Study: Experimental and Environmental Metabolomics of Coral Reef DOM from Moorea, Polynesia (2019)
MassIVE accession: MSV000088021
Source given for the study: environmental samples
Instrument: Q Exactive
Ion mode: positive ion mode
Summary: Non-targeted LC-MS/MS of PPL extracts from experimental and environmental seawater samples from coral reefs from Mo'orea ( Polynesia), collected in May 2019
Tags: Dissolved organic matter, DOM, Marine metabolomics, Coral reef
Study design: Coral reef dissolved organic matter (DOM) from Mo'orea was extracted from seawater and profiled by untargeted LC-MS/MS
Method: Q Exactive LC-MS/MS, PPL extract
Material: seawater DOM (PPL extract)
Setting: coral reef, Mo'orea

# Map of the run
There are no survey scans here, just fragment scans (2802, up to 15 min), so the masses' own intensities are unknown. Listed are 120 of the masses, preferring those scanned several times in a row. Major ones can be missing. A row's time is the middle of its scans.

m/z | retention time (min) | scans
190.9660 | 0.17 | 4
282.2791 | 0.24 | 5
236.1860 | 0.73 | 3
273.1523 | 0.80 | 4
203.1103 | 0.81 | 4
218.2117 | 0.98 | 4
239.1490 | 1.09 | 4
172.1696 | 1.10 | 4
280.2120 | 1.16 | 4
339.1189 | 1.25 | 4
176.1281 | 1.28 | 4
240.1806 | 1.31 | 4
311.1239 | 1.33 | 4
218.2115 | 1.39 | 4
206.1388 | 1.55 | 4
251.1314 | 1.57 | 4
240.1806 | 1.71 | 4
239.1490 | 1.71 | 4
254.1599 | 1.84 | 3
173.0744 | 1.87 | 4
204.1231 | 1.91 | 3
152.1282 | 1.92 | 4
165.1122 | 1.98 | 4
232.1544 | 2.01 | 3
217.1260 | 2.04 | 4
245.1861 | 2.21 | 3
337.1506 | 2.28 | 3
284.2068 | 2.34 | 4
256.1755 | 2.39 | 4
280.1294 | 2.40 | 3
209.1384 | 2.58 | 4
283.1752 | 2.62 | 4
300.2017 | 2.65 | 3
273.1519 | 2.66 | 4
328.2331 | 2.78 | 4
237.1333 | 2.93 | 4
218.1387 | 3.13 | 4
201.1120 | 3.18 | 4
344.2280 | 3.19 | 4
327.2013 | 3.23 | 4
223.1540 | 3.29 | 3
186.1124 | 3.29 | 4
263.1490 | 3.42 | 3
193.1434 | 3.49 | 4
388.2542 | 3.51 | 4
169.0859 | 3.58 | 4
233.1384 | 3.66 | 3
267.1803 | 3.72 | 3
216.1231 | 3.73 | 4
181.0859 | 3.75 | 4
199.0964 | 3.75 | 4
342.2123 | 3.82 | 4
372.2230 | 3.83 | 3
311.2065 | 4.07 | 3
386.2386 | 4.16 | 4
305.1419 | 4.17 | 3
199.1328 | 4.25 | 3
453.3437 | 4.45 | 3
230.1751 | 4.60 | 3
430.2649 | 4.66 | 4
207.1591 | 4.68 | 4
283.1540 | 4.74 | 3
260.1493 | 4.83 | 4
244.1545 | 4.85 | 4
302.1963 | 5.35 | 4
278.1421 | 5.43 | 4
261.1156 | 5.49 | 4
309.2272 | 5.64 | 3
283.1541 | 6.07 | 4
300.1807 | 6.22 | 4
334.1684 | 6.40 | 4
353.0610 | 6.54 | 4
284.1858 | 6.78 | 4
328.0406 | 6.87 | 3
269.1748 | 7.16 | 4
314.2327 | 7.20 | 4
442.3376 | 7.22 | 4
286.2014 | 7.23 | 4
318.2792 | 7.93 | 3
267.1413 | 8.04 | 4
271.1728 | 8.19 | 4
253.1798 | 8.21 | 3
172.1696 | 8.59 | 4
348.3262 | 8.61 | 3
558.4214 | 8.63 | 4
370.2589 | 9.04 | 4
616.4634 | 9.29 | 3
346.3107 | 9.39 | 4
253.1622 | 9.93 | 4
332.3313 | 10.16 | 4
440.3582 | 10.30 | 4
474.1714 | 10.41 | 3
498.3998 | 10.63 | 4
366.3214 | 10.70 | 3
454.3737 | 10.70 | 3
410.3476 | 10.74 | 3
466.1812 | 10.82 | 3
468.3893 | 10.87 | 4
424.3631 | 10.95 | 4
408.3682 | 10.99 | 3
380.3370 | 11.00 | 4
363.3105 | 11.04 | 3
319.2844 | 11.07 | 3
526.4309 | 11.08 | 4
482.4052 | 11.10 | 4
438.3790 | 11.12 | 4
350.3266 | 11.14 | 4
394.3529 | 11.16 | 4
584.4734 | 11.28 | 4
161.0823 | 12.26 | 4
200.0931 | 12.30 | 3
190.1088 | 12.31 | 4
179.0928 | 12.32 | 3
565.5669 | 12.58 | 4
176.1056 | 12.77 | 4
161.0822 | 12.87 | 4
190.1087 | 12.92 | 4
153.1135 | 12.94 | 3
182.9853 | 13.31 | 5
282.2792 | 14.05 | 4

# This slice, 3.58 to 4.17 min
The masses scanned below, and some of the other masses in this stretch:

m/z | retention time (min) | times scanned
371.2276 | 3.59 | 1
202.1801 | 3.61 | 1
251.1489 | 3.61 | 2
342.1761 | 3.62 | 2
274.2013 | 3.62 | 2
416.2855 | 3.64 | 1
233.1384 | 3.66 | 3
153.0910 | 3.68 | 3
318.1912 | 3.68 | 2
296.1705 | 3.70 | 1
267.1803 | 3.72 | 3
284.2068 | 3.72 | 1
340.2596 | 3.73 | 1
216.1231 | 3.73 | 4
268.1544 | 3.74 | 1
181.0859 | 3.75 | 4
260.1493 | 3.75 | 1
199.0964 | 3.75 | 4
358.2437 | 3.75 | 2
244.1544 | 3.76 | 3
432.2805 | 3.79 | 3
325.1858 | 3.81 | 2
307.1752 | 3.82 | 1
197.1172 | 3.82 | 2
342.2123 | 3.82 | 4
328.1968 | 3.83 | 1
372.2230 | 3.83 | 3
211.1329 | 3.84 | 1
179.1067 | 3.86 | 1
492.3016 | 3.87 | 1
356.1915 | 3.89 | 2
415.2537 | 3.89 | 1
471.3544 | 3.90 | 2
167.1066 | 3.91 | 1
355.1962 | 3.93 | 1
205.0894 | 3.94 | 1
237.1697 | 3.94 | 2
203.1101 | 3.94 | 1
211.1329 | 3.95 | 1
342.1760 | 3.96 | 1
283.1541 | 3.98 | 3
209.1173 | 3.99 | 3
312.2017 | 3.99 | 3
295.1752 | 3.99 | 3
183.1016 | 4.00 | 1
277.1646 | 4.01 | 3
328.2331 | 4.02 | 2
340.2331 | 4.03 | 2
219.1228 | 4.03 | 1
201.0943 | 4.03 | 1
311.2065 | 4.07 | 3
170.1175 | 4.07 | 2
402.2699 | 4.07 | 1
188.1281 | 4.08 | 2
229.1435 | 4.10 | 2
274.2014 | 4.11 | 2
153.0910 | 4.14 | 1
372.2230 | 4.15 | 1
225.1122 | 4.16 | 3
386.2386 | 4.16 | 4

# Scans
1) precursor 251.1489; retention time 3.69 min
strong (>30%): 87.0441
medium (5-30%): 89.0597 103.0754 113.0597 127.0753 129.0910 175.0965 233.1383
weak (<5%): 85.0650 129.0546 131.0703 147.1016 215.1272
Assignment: Likely formula C11H22O6 ([M+H]+, ion C11H23O6+).
Peak assignments:
- 87.0441 = C4H7O2+
- 89.0597 = C4H9O2+
- 103.0754 = C5H11O2+
- 113.0597 = C6H9O2+
- 127.0753 = C7H11O2+
- 129.0910 = C7H13O2+
- 147.1016 = C7H15O3+
- 175.0965 = C8H15O4+ (loss of C3H8O2)
- 233.1383 = C11H21O5+ (loss of H2O)

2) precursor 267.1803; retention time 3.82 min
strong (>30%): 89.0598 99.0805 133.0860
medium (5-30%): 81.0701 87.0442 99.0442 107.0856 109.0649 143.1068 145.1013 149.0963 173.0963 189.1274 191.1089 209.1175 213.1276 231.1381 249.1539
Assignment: Likely formula C12H26O6 ([M+H]+, ion C12H27O6+).
Peak assignments:
- 81.0701 = C6H9+
- 87.0442 = C4H7O2+
- 89.0598 = C4H9O2+
- 99.0442 = C5H7O2+
- 99.0805 = C6H11O+
- 107.0856 = C8H11+
- 109.0649 = C7H9O+
- 133.0860 = C6H13O3+
- 143.1068 = C8H15O2+
- 145.1013 = C11H13+
- 149.0963 = C10H13O+

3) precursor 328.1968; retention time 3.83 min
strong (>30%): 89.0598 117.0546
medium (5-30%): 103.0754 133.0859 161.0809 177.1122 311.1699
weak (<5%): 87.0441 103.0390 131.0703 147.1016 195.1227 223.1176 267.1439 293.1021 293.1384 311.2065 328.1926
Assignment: Likely formula C13H26O8 ([M+NH4]+, ion C13H30NO8+).
Ranked candidates for C13H26O8 [M+NH4]+:
- O=COCCOCCOCCOCCOCCOCCO 45%
- COC(=O)COCCOCCOCCOCCOCCO 11%
- other 44%
Peak assignments:
- 87.0441 = C4H7O2+
- 89.0598 = C4H9O2+
- 103.0390 = C4H7O3+
- 103.0754 = C5H11O2+
- 117.0546 = C5H9O3+
- 133.0859 = C6H13O3+
- 161.0809 = C7H13O4+
- 177.1122 = C8H17O4+
- 311.1699 = C13H27O8+ (loss of NH3)

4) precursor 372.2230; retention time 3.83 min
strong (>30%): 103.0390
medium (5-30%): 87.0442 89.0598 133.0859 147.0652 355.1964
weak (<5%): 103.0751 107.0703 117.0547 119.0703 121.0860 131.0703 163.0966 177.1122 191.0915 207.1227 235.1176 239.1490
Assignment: Likely formula C15H30O9 ([M+NH4]+, ion C15H34NO9+).
Ranked candidates for C15H30O9 [M+NH4]+:
- O=C(O)CCOCCOCCOCCOCCOCCOCCO 14%
- COC(=O)COCCOCCOCCOCCOCCOCCO 8%
- O=COCCOCCOCCOCCOCCOCCOCCO (in silico) 5%
- other 73%
Peak assignments:
- 87.0442 = C4H7O2+
- 89.0598 = C4H9O2+
- 103.0390 = C4H7O3+
- 133.0859 = C6H13O3+
- 147.0652 = C6H11O4+
- 355.1964 = C15H31O9+ (loss of NH3)

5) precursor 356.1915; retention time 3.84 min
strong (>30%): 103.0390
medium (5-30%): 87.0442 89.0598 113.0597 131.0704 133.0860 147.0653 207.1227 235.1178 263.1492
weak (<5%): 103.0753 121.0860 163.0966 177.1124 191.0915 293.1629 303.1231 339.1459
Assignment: Likely formula C14H26O9 ([M+NH4]+, ion C14H30NO9+).
Peak assignments:
- 87.0442 = C4H7O2+
- 89.0598 = C4H9O2+
- 103.0390 = C4H7O3+
- 113.0597 = C6H9O2+
- 131.0704 = C6H11O3+
- 133.0860 = C6H13O3+
- 147.0653 = C6H11O4+
- 207.1227 = C9H19O5+
- 235.1178 = C10H19O6+
- 263.1492 = C12H23O6+ (loss of C2H7NO3)

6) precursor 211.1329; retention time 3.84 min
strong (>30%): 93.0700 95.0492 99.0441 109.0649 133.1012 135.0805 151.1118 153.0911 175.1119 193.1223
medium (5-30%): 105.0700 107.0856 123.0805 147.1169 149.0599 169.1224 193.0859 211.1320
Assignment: Likely formula C12H18O3 ([M+H]+, ion C12H19O3+).
Peak assignments:
- 93.0700 = C7H9+
- 95.0492 = C6H7O+
- 99.0441 = C5H7O2+
- 105.0700 = C8H9+
- 107.0856 = C8H11+
- 109.0649 = C7H9O+
- 133.1012 = C10H13+ (loss of C2H6O3)
- 135.0805 = C9H11O+ (loss of C3H8O2)
- 147.1169 = C11H15+ (loss of CH2O2 + H2O)
- 149.0599 = C9H9O2+
- 151.1118 = C10H15O+ (loss of C2H4O2)
- 153.0911 = C9H13O2+ (loss of C3H6O)
- 169.1224 = C10H17O2+ (loss of C2H2O)
- 175.1119 = C12H15O+ (loss of 2 H2O)
- 193.1223 = C12H17O2+ (loss of H2O)
- 211.1320 = precursor

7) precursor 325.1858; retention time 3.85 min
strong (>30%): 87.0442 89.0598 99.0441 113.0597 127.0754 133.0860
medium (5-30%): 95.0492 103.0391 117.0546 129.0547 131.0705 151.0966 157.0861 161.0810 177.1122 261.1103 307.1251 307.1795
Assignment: Likely formula C14H28O8 ([M+H]+, ion C14H29O8+).
Peak assignments:
- 87.0442 = C4H7O2+
- 89.0598 = C4H9O2+
- 95.0492 = C6H7O+
- 99.0441 = C5H7O2+
- 103.0391 = C4H7O3+
- 113.0597 = C6H9O2+
- 117.0546 = C5H9O3+
- 127.0754 = C7H11O2+
- 129.0547 = C6H9O3+
- 131.0705 = C6H11O3+
- 133.0860 = C6H13O3+
- 151.0966 = C6H15O4+
- 157.0861 = C8H13O3+
- 161.0810 = C7H13O4+
- 177.1122 = C8H17O4+

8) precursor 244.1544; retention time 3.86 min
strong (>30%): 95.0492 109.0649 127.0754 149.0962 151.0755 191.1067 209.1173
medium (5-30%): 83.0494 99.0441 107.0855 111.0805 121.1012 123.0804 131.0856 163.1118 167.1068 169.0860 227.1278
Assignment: Likely formula C12H18O4 ([M+NH4]+, ion C12H22NO4+).
Peak assignments:
- 83.0494 = C5H7O+
- 95.0492 = C6H7O+
- 99.0441 = C5H7O2+
- 107.0855 = C8H11+
- 109.0649 = C7H9O+
- 111.0805 = C7H11O+
- 121.1012 = C9H13+
- 127.0754 = C7H11O2+
- 131.0856 = C10H11+
- 149.0962 = C10H13O+
- 151.0755 = C9H11O2+
- 163.1118 = C11H15O+
- 167.1068 = C10H15O2+ (loss of C2H7NO2)
- 169.0860 = C9H13O3+ (loss of C3H9NO)
- 191.1067 = C12H15O2+ (loss of 2 H2O + NH3)
- 209.1173 = C12H17O3+ (loss of H2O + NH3)
- 227.1278 = C12H19O4+ (loss of NH3)

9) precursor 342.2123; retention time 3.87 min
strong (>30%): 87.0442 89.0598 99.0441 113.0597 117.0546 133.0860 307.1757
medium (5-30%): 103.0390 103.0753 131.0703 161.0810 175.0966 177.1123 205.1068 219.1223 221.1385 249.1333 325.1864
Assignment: Comes out with scan 7, and the two masses fit one molecule, C14H28O8, as [M+H]+ there and [M+NH4]+ here. The ion is then C14H32NO8+.
Peak assignments:
- 87.0442 = C4H7O2+
- 89.0598 = C4H9O2+
- 99.0441 = C5H7O2+
- 103.0390 = C4H7O3+
- 103.0753 = C5H11O2+
- 113.0597 = C6H9O2+
- 117.0546 = C5H9O3+
- 131.0703 = C6H11O3+
- 133.0860 = C6H13O3+
- 161.0810 = C7H13O4+
- 175.0966 = C8H15O4+
- 177.1123 = C8H17O4+
- 221.1385 = C10H21O5+
- 249.1333 = C11H21O6+
- 307.1757 = C14H27O7+ (loss of H2O + NH3)
- 325.1864 = C14H29O8+ (loss of NH3)

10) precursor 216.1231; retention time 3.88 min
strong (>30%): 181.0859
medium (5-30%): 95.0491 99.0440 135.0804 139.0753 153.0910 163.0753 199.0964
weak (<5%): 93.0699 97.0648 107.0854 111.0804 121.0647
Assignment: Ion formula C10H18NO4+; adduct and structure open.
Peak assignments:
- 95.0491 = C6H7O+
- 99.0440 = C5H7O2+
- 111.0804 = C7H11O+
- 135.0804 = C9H11O+
- 139.0753 = C8H11O2+ (loss of C2H7NO2)
- 153.0910 = C9H13O2+ (loss of CH5NO2)
- 163.0753 = C10H11O2+ (loss of 2 H2O + NH3)
- 181.0859 = C10H13O3+ (loss of H2O + NH3)
- 199.0964 = C10H15O4+ (loss of NH3)

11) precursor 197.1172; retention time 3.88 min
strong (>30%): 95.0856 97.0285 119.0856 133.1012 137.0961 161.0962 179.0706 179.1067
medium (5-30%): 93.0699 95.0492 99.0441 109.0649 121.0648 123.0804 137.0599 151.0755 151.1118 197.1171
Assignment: Likely formula C11H16O3 ([M+H]+, ion C11H17O3+).
Ranked candidates for C11H16O3 [M+H]+:
- Loliolide, CC1(C)CC(O)CC2(C)OC(=O)C=C12 13%
- other 87%
Peak assignments:
- 93.0699 = C7H9+
- 95.0492 = C6H7O+
- 95.0856 = C7H11+
- 97.0285 = C5H5O2+
- 99.0441 = C5H7O2+ (loss of C6H10O)
- 109.0649 = C7H9O+ (loss of C4H8O2)
- 119.0856 = C9H11+ (loss of C2H6O3)
- 121.0648 = C8H9O+ (loss of C3H8O2)
- 133.1012 = C10H13+ (loss of CH2O2 + H2O)
- 137.0599 = C8H9O2+ (loss of C3H8O)
- 137.0961 = C9H13O+ (loss of C2H4O2)
- 151.0755 = C9H11O2+ (loss of C2H6O)
- 151.1118 = C10H15O+ (loss of CH2O2)
- 161.0962 = C11H13O+ (loss of 2 H2O)
- 179.1067 = C11H15O2+ (loss of H2O)
- 197.1171 = precursor

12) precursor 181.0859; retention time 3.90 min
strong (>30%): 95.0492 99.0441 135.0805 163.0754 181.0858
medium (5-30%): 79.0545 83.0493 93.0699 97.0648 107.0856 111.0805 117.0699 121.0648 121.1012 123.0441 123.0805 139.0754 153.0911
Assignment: Level 3: related to the [M+H-H2O]+ ion of 3,4-dihydroxyphenylglycol, OCC(O)c1ccc(O)c(O)c1, with +C2H4 (+28.0313 Da). That gives C10H13O3+. The link is tentative.
Peak assignments:
- 79.0545 = C6H7+
- 83.0493 = C5H7O+ (loss of C5H6O2)
- 93.0699 = C7H9+ (loss of C3H4O3)
- 95.0492 = C6H7O+ (loss of C4H6O2)
- 97.0648 = C6H9O+ (loss of C4H4O2)
- 107.0856 = C8H11+ (loss of C2H2O3)
- 111.0805 = C7H11O+ (loss of C3H2O2)
- 121.0648 = C8H9O+ (loss of C2H4O2)
- 123.0441 = C7H7O2+ (loss of C3H6O)
- 135.0805 = C9H11O+ (loss of CH2O2)
- 139.0754 = C8H11O2+ (loss of C2H2O)
- 153.0911 = C9H13O2+ (loss of CO)
- 163.0754 = C10H11O2+ (loss of H2O)
- 181.0858 = precursor

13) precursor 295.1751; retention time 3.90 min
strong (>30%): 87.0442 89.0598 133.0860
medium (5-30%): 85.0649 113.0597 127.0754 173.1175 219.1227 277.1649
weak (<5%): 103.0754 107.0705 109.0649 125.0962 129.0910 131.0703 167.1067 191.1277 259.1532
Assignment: Likely formula C13H26O7 ([M+H]+, ion C13H27O7+).
Peak assignments:
- 85.0649 = C5H9O+
- 87.0442 = C4H7O2+
- 89.0598 = C4H9O2+
- 113.0597 = C6H9O2+
- 127.0754 = C7H11O2+
- 133.0860 = C6H13O3+
- 173.1175 = C9H17O3+
- 219.1227 = C10H19O5+ (loss of C3H8O2)
- 277.1649 = C13H25O6+ (loss of H2O)

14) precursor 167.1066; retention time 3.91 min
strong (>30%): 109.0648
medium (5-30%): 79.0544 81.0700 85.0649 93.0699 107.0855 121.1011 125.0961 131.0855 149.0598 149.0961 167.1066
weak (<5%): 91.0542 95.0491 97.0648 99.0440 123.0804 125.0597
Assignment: Ion formula C10H15O2+; adduct and structure open.
Peak assignments:
- 79.0544 = C6H7+ (loss of C4H8O2)
- 81.0700 = C6H9+ (loss of C4H6O2)
- 85.0649 = C5H9O+ (loss of C5H6O)
- 93.0699 = C7H9+ (loss of C3H6O2)
- 107.0855 = C8H11+ (loss of C2H4O2)
- 109.0648 = C7H9O+ (loss of C3H6O)
- 121.1011 = C9H13+ (loss of CH2O2)
- 125.0961 = C8H13O+ (loss of C2H2O)
- 131.0855 = C10H11+ (loss of 2 H2O)
- 149.0961 = C10H13O+ (loss of H2O)
- 167.1066 = precursor

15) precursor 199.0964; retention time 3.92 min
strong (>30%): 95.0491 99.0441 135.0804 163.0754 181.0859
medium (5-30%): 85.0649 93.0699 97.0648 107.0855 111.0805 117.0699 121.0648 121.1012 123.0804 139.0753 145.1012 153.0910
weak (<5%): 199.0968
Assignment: Ion formula C10H15O4+; adduct and structure open.
Peak assignments:
- 85.0649 = C5H9O+
- 93.0699 = C7H9+
- 95.0491 = C6H7O+
- 97.0648 = C6H9O+
- 99.0441 = C5H7O2+
- 107.0855 = C8H11+ (loss of C2H4O4)
- 111.0805 = C7H11O+ (loss of C3H4O3)
- 117.0699 = C9H9+
- 121.0648 = C8H9O+ (loss of C2H6O3)
- 121.1012 = C9H13+ (loss of CH2O4)
- 135.0804 = C9H11O+ (loss of CH2O2 + H2O)
- 139.0753 = C8H11O2+ (loss of C2H4O2)
- 153.0910 = C9H13O2+ (loss of CH2O2)
- 163.0754 = C10H11O2+ (loss of 2 H2O)
- 181.0859 = C10H13O3+ (loss of H2O)
- 199.0968 = precursor

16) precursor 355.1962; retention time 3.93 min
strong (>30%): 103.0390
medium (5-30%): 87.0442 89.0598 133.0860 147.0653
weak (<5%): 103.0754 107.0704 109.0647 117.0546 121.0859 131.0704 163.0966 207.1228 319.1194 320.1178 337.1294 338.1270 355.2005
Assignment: Likely formula C15H30O9 ([M+H]+, ion C15H31O9+).
Peak assignments:
- 87.0442 = C4H7O2+
- 89.0598 = C4H9O2+
- 103.0390 = C4H7O3+
- 133.0860 = C6H13O3+
- 147.0653 = C6H11O4+
- 355.2005 = precursor

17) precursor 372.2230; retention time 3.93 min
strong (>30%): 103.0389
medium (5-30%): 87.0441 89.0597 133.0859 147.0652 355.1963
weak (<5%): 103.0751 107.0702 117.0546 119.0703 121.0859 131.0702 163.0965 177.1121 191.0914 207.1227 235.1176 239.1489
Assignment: Likely formula C15H30O9 ([M+NH4]+, ion C15H34NO9+).
Ranked candidates for C15H30O9 [M+NH4]+:
- O=C(O)CCOCCOCCOCCOCCOCCOCCO 14%
- COC(=O)COCCOCCOCCOCCOCCOCCO 8%
- O=COCCOCCOCCOCCOCCOCCOCCO (in silico) 5%
- other 73%
Peak assignments:
- 87.0441 = C4H7O2+
- 89.0597 = C4H9O2+
- 103.0389 = C4H7O3+
- 133.0859 = C6H13O3+
- 147.0652 = C6H11O4+
- 355.1963 = C15H31O9+ (loss of NH3)

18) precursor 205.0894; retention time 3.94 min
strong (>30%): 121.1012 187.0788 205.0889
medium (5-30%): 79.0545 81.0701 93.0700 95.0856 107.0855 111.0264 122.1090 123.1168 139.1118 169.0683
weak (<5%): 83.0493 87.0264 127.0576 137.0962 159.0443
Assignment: Ion formula C9H17O3S+; adduct and structure open.
Peak assignments:
- 79.0545 = C6H7+
- 81.0701 = C6H9+
- 83.0493 = C5H7O+
- 93.0700 = C7H9+
- 95.0856 = C7H11+
- 107.0855 = C8H11+
- 111.0264 = C6H7S+
- 121.1012 = C9H13+
- 123.1168 = C9H15+ (loss of H2O3S)
- 127.0576 = C7H11S+ (loss of C2H6O3)
- 137.0962 = C9H13O+
- 139.1118 = C9H15O+ (loss of H2O2S)
- 169.0683 = C9H13OS+ (loss of 2 H2O)
- 187.0788 = C9H15O2S+ (loss of H2O)
- 205.0889 = precursor

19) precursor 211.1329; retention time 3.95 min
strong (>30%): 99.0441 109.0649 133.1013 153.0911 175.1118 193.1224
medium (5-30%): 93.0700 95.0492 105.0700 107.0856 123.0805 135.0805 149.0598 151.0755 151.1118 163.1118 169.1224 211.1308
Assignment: Ion formula C12H19O3+; adduct and structure open.
Peak assignments:
- 93.0700 = C7H9+
- 95.0492 = C6H7O+
- 99.0441 = C5H7O2+
- 105.0700 = C8H9+
- 107.0856 = C8H11+
- 109.0649 = C7H9O+
- 133.1013 = C10H13+ (loss of C2H6O3)
- 135.0805 = C9H11O+ (loss of C3H8O2)
- 149.0598 = C9H9O2+
- 151.0755 = C9H11O2+ (loss of C3H8O)
- 151.1118 = C10H15O+ (loss of C2H4O2)
- 153.0911 = C9H13O2+ (loss of C3H6O)
- 163.1118 = C11H15O+ (loss of CH4O2)
- 169.1224 = C10H17O2+ (loss of C2H2O)
- 175.1118 = C12H15O+ (loss of 2 H2O)
- 193.1224 = C12H17O2+ (loss of H2O)
- 211.1308 = precursor

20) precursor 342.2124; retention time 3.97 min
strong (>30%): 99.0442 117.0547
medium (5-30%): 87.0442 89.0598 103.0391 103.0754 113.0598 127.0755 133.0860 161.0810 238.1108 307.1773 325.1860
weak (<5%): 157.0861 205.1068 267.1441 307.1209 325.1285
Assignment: Appears at about the same time as scan 7, and the two masses fit one molecule, C14H28O8, as [M+H]+ there and [M+NH4]+ here. The ion is then C14H32NO8+.
Ranked candidates for C14H28O8 [M+NH4]+:
- COC(=O)CCOCCOCCOCCOCCOCCO 11%
- formylmethyl hexaethylene glycol, O=CCOCCOCCOCCOCCOCCOCCO 5%
- other 84%
Peak assignments:
- 87.0442 = C4H7O2+
- 89.0598 = C4H9O2+
- 99.0442 = C5H7O2+
- 103.0391 = C4H7O3+
- 103.0754 = C5H11O2+
- 113.0598 = C6H9O2+
- 117.0547 = C5H9O3+
- 127.0755 = C7H11O2+
- 133.0860 = C6H13O3+
- 157.0861 = C8H13O3+
- 161.0810 = C7H13O4+
- 325.1860 = C14H29O8+ (loss of NH3)

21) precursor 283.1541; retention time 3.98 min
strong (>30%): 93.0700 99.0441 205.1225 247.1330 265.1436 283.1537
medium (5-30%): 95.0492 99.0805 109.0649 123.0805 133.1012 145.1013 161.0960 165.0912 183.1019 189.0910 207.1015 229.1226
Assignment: Ion formula C15H23O5+; adduct and structure open.
Peak assignments:
- 93.0700 = C7H9+
- 95.0492 = C6H7O+
- 99.0441 = C5H7O2+
- 99.0805 = C6H11O+
- 109.0649 = C7H9O+
- 133.1012 = C10H13+
- 145.1013 = C11H13+
- 161.0960 = C11H13O+
- 165.0912 = C10H13O2+
- 183.1019 = C10H15O3+
- 189.0910 = C12H13O2+
- 205.1225 = C13H17O2+ (loss of C2H6O3)
- 207.1015 = C12H15O3+ (loss of C3H8O2)
- 229.1226 = C15H17O2+ (loss of 3 H2O)
- 247.1330 = C15H19O3+ (loss of 2 H2O)
- 265.1436 = C15H21O4+ (loss of H2O)
- 283.1537 = precursor

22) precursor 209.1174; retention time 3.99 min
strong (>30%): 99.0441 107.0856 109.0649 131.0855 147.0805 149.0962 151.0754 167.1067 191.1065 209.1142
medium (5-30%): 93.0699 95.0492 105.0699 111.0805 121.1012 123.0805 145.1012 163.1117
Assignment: Ion formula C12H17O3+; adduct and structure open.
Peak assignments:
- 93.0699 = C7H9+
- 95.0492 = C6H7O+
- 99.0441 = C5H7O2+
- 105.0699 = C8H9+
- 107.0856 = C8H11+
- 109.0649 = C7H9O+
- 111.0805 = C7H11O+ (loss of C5H6O2)
- 121.1012 = C9H13+ (loss of C3H4O3)
- 131.0855 = C10H11+ (loss of C2H6O3)
- 145.1012 = C11H13+ (loss of CH2O2 + H2O)
- 147.0805 = C10H11O+ (loss of C2H6O2)
- 149.0962 = C10H13O+ (loss of C2H4O2)
- 151.0754 = C9H11O2+ (loss of C3H6O)
- 163.1117 = C11H15O+ (loss of CH2O2)
- 167.1067 = C10H15O2+ (loss of C2H2O)
- 191.1065 = C12H15O2+ (loss of H2O)

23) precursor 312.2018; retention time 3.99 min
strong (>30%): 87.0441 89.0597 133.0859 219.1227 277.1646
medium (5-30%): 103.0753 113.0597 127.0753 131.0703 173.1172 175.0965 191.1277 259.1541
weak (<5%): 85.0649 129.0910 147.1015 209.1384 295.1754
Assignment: Appears at about the same time as scan 13, and together they fit one molecule, C13H26O7, as [M+H]+ there and [M+NH4]+ here. That would make the ion C13H30NO7+.
Peak assignments:
- 85.0649 = C5H9O+
- 87.0441 = C4H7O2+
- 89.0597 = C4H9O2+
- 103.0753 = C5H11O2+
- 113.0597 = C6H9O2+
- 127.0753 = C7H11O2+
- 131.0703 = C6H11O3+
- 133.0859 = C6H13O3+
- 191.1277 = C9H19O4+
- 219.1227 = C10H19O5+
- 259.1541 = C13H23O5+ (loss of 2 H2O + NH3)
- 277.1646 = C13H25O6+ (loss of H2O + NH3)

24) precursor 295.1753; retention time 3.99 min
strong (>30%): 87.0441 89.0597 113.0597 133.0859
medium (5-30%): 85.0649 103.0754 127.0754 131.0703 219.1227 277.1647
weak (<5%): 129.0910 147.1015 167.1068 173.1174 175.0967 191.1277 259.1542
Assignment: Likely formula C13H26O7 ([M+H]+, ion C13H27O7+).
Peak assignments:
- 85.0649 = C5H9O+
- 87.0441 = C4H7O2+
- 89.0597 = C4H9O2+
- 103.0754 = C5H11O2+
- 113.0597 = C6H9O2+
- 127.0754 = C7H11O2+
- 131.0703 = C6H11O3+
- 133.0859 = C6H13O3+
- 173.1174 = C9H17O3+
- 219.1227 = C10H19O5+ (loss of C3H8O2)
- 277.1647 = C13H25O6+ (loss of H2O)

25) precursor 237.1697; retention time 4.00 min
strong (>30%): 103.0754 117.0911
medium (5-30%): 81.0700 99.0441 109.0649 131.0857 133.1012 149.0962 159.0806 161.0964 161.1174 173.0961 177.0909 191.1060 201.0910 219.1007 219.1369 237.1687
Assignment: Likely formula C11H24O5 ([M+H]+, ion C11H25O5+). Class: Organooxygen compounds.
Peak assignments:
- 81.0700 = C6H9+
- 99.0441 = C5H7O2+
- 103.0754 = C5H11O2+
- 109.0649 = C7H9O+
- 117.0911 = C6H13O2+
- 133.1012 = C10H13+
- 149.0962 = C10H13O+
- 161.1174 = C8H17O3+ (loss of C3H8O2)
- 237.1687 = precursor

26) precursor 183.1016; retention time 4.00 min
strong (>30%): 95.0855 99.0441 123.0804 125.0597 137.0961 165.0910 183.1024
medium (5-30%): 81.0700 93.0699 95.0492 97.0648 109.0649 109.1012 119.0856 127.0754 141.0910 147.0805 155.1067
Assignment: Ion formula C10H15O3+; adduct and structure open.
Peak assignments:
- 81.0700 = C6H9+
- 93.0699 = C7H9+ (loss of C3H6O3)
- 95.0492 = C6H7O+ (loss of C4H8O2)
- 95.0855 = C7H11+ (loss of C3H4O3)
- 97.0648 = C6H9O+ (loss of C4H6O2)
- 99.0441 = C5H7O2+ (loss of C5H8O)
- 109.0649 = C7H9O+ (loss of C3H6O2)
- 109.1012 = C8H13+ (loss of C2H2O3)
- 119.0856 = C9H11+ (loss of CH2O2 + H2O)
- 125.0597 = C7H9O2+ (loss of C3H6O)
- 127.0754 = C7H11O2+ (loss of C3H4O)
- 137.0961 = C9H13O+ (loss of CH2O2)
- 141.0910 = C8H13O2+ (loss of C2H2O)
- 147.0805 = C10H11O+ (loss of 2 H2O)
- 155.1067 = C9H15O2+ (loss of CO)
- 165.0910 = C10H13O2+ (loss of H2O)
- 183.1024 = precursor

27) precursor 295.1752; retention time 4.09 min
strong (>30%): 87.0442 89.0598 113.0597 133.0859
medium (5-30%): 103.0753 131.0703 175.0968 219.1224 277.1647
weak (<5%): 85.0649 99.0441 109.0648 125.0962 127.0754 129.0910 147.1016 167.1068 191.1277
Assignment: Ion formula C13H27O7+; adduct and structure open.
Peak assignments:
- 85.0649 = C5H9O+
- 87.0442 = C4H7O2+
- 89.0598 = C4H9O2+
- 103.0753 = C5H11O2+
- 113.0597 = C6H9O2+
- 131.0703 = C6H11O3+
- 133.0859 = C6H13O3+
- 147.1016 = C7H15O3+
- 175.0968 = C8H15O4+
- 191.1277 = C9H19O4+
- 219.1224 = C10H19O5+ (loss of C3H8O2)
- 277.1647 = C13H25O6+ (loss of H2O)

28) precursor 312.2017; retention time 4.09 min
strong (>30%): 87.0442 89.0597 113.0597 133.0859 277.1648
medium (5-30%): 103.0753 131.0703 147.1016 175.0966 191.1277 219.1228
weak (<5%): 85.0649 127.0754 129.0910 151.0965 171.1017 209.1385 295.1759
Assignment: Elutes with scan 13, and the two masses fit one molecule, C13H26O7, as [M+H]+ there and [M+NH4]+ here. That would make the ion C13H30NO7+.
Peak assignments:
- 87.0442 = C4H7O2+
- 89.0597 = C4H9O2+
- 103.0753 = C5H11O2+
- 113.0597 = C6H9O2+
- 131.0703 = C6H11O3+
- 133.0859 = C6H13O3+
- 147.1016 = C7H15O3+
- 191.1277 = C9H19O4+
- 219.1228 = C10H19O5+
- 277.1648 = C13H25O6+ (loss of H2O + NH3)

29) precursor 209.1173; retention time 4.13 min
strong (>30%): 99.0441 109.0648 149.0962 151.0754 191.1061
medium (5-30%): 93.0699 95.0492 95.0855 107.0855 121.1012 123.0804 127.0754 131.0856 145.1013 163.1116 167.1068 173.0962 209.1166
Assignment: Ion formula C12H17O3+; adduct and structure open.
Peak assignments:
- 93.0699 = C7H9+
- 95.0492 = C6H7O+
- 95.0855 = C7H11+
- 99.0441 = C5H7O2+
- 107.0855 = C8H11+
- 109.0648 = C7H9O+
- 121.1012 = C9H13+ (loss of C3H4O3)
- 127.0754 = C7H11O2+ (loss of C5H6O)
- 131.0856 = C10H11+ (loss of C2H6O3)
- 145.1013 = C11H13+ (loss of CH2O2 + H2O)
- 149.0962 = C10H13O+ (loss of C2H4O2)
- 151.0754 = C9H11O2+ (loss of C3H6O)
- 163.1116 = C11H15O+ (loss of CH2O2)
- 167.1068 = C10H15O2+ (loss of C2H2O)
- 173.0962 = C12H13O+ (loss of 2 H2O)
- 191.1061 = C12H15O2+ (loss of H2O)
- 209.1166 = precursor

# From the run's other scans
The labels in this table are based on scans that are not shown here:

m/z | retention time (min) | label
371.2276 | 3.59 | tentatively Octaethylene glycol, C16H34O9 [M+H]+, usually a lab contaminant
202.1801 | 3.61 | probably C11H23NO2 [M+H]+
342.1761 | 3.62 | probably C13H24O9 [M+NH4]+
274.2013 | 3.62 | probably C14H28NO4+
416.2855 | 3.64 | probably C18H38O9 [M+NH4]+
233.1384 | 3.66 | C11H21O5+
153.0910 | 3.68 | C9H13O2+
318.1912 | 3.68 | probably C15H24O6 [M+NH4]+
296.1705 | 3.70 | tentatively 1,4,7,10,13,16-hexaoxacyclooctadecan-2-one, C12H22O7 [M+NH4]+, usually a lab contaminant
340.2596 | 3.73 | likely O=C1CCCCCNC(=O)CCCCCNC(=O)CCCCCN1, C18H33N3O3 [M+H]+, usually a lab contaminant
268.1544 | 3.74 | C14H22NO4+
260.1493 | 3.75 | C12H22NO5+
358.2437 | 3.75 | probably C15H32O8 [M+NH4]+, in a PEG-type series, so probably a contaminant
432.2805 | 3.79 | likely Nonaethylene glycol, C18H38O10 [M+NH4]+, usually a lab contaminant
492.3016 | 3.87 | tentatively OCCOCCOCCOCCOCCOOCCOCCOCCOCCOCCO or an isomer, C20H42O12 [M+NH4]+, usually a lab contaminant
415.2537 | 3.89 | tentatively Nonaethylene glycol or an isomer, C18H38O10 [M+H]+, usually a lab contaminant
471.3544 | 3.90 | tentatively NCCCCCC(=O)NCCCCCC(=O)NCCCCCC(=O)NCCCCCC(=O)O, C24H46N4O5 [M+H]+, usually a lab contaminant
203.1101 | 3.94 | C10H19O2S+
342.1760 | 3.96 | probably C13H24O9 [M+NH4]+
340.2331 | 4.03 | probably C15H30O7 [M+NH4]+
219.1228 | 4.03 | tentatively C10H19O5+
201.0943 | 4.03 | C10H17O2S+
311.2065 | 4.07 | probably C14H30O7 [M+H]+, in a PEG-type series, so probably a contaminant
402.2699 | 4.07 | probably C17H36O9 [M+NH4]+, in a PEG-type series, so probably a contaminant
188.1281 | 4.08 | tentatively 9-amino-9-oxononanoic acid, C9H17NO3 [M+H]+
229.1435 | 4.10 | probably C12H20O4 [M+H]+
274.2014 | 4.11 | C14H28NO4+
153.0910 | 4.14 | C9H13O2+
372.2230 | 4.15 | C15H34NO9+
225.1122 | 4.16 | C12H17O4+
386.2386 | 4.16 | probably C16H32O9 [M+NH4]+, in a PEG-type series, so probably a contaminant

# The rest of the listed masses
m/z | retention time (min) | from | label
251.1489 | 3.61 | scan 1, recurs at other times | probably C11H22O6 [M+H]+ (perhaps background, or a peak's tail)
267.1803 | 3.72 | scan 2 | probably C12H26O6 [M+H]+, in a PEG-type series, so probably a contaminant
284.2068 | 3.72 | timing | probably [M+NH4]+ of the molecule that gives 267.1803 (C12H26O6), in a PEG-type series, so probably a contaminant
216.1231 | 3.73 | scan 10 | C10H18NO4+
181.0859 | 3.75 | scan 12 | C10H13O3+
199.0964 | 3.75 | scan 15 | C10H15O4+
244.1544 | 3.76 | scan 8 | probably C12H18O4 [M+NH4]+
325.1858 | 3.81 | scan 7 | probably C14H28O8 [M+H]+
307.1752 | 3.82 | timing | probably [M+H-H2O]+ of the molecule that gives 325.1858 (C14H28O8)
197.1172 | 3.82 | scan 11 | probably C11H16O3 [M+H]+
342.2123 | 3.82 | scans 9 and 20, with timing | probably [M+NH4]+ of the molecule that gives 325.1858 (C14H28O8)
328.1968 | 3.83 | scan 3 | probably C13H26O8 [M+NH4]+
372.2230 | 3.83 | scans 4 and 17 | probably C15H30O9 [M+NH4]+
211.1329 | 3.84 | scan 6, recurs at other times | probably C12H18O3 [M+H]+ (perhaps background, or a peak's tail)
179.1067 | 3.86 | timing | probably [M+H-H2O]+ of the molecule that gives 197.1172 (C11H16O3)
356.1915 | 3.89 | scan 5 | probably C14H26O9 [M+NH4]+
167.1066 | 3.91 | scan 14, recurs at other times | C10H15O2+ (perhaps background, or a peak's tail)
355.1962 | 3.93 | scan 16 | probably C15H30O9 [M+H]+
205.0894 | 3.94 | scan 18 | C9H17O3S+
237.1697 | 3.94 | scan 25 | probably C11H24O5 [M+H]+
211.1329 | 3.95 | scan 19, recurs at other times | C12H19O3+ (perhaps background, or a peak's tail)
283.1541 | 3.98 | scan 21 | C15H23O5+
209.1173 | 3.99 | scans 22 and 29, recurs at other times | C12H17O3+ (perhaps background, or a peak's tail)
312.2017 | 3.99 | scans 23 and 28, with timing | probably [M+NH4]+ of the molecule that gives 295.1752 (C13H26O7)
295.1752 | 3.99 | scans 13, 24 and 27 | probably C13H26O7 [M+H]+
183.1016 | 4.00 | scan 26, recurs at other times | C10H15O3+ (perhaps background, or a peak's tail)
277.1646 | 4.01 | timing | probably [M+H-H2O]+ of the molecule that gives 295.1752 (C13H26O7)
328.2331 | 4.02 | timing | probably [M+NH4]+ of the molecule that gives 311.2065 (C14H30O7), in a PEG-type series, so probably a contaminant
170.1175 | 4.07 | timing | probably [M+H-H2O]+ of the molecule that gives 188.1281 (tentatively 9-amino-9-oxononanoic acid)

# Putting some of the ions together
- At 3.72 min, 2 masses probably come from one molecule, C12H26O6, in a PEG-type series, so probably a contaminant: 267.1803 [M+H]+ and 284.2068 [M+NH4]+.
- At 3.81 min, 3 masses probably come from one molecule, C14H28O8: 325.1858 [M+H]+, 342.2123 [M+NH4]+ and 307.1752 [M+H-H2O]+.
- At 3.82 min, 2 masses probably come from one molecule, C11H16O3: 197.1172 [M+H]+ and 179.1067 [M+H-H2O]+.
- At 3.99 min, 3 masses probably come from one molecule, C13H26O7: 295.1752 [M+H]+, 312.2017 [M+NH4]+ and 277.1646 [M+H-H2O]+.
- At 4.07 min, 2 masses probably come from one molecule, C14H30O7, in a PEG-type series, so probably a contaminant: 311.2065 [M+H]+ and 328.2331 [M+NH4]+.
- At 4.08 min, 2 masses probably come from one molecule, tentatively 9-amino-9-oxononanoic acid (C9H17NO3): 188.1281 [M+H]+ and 170.1175 [M+H-H2O]+.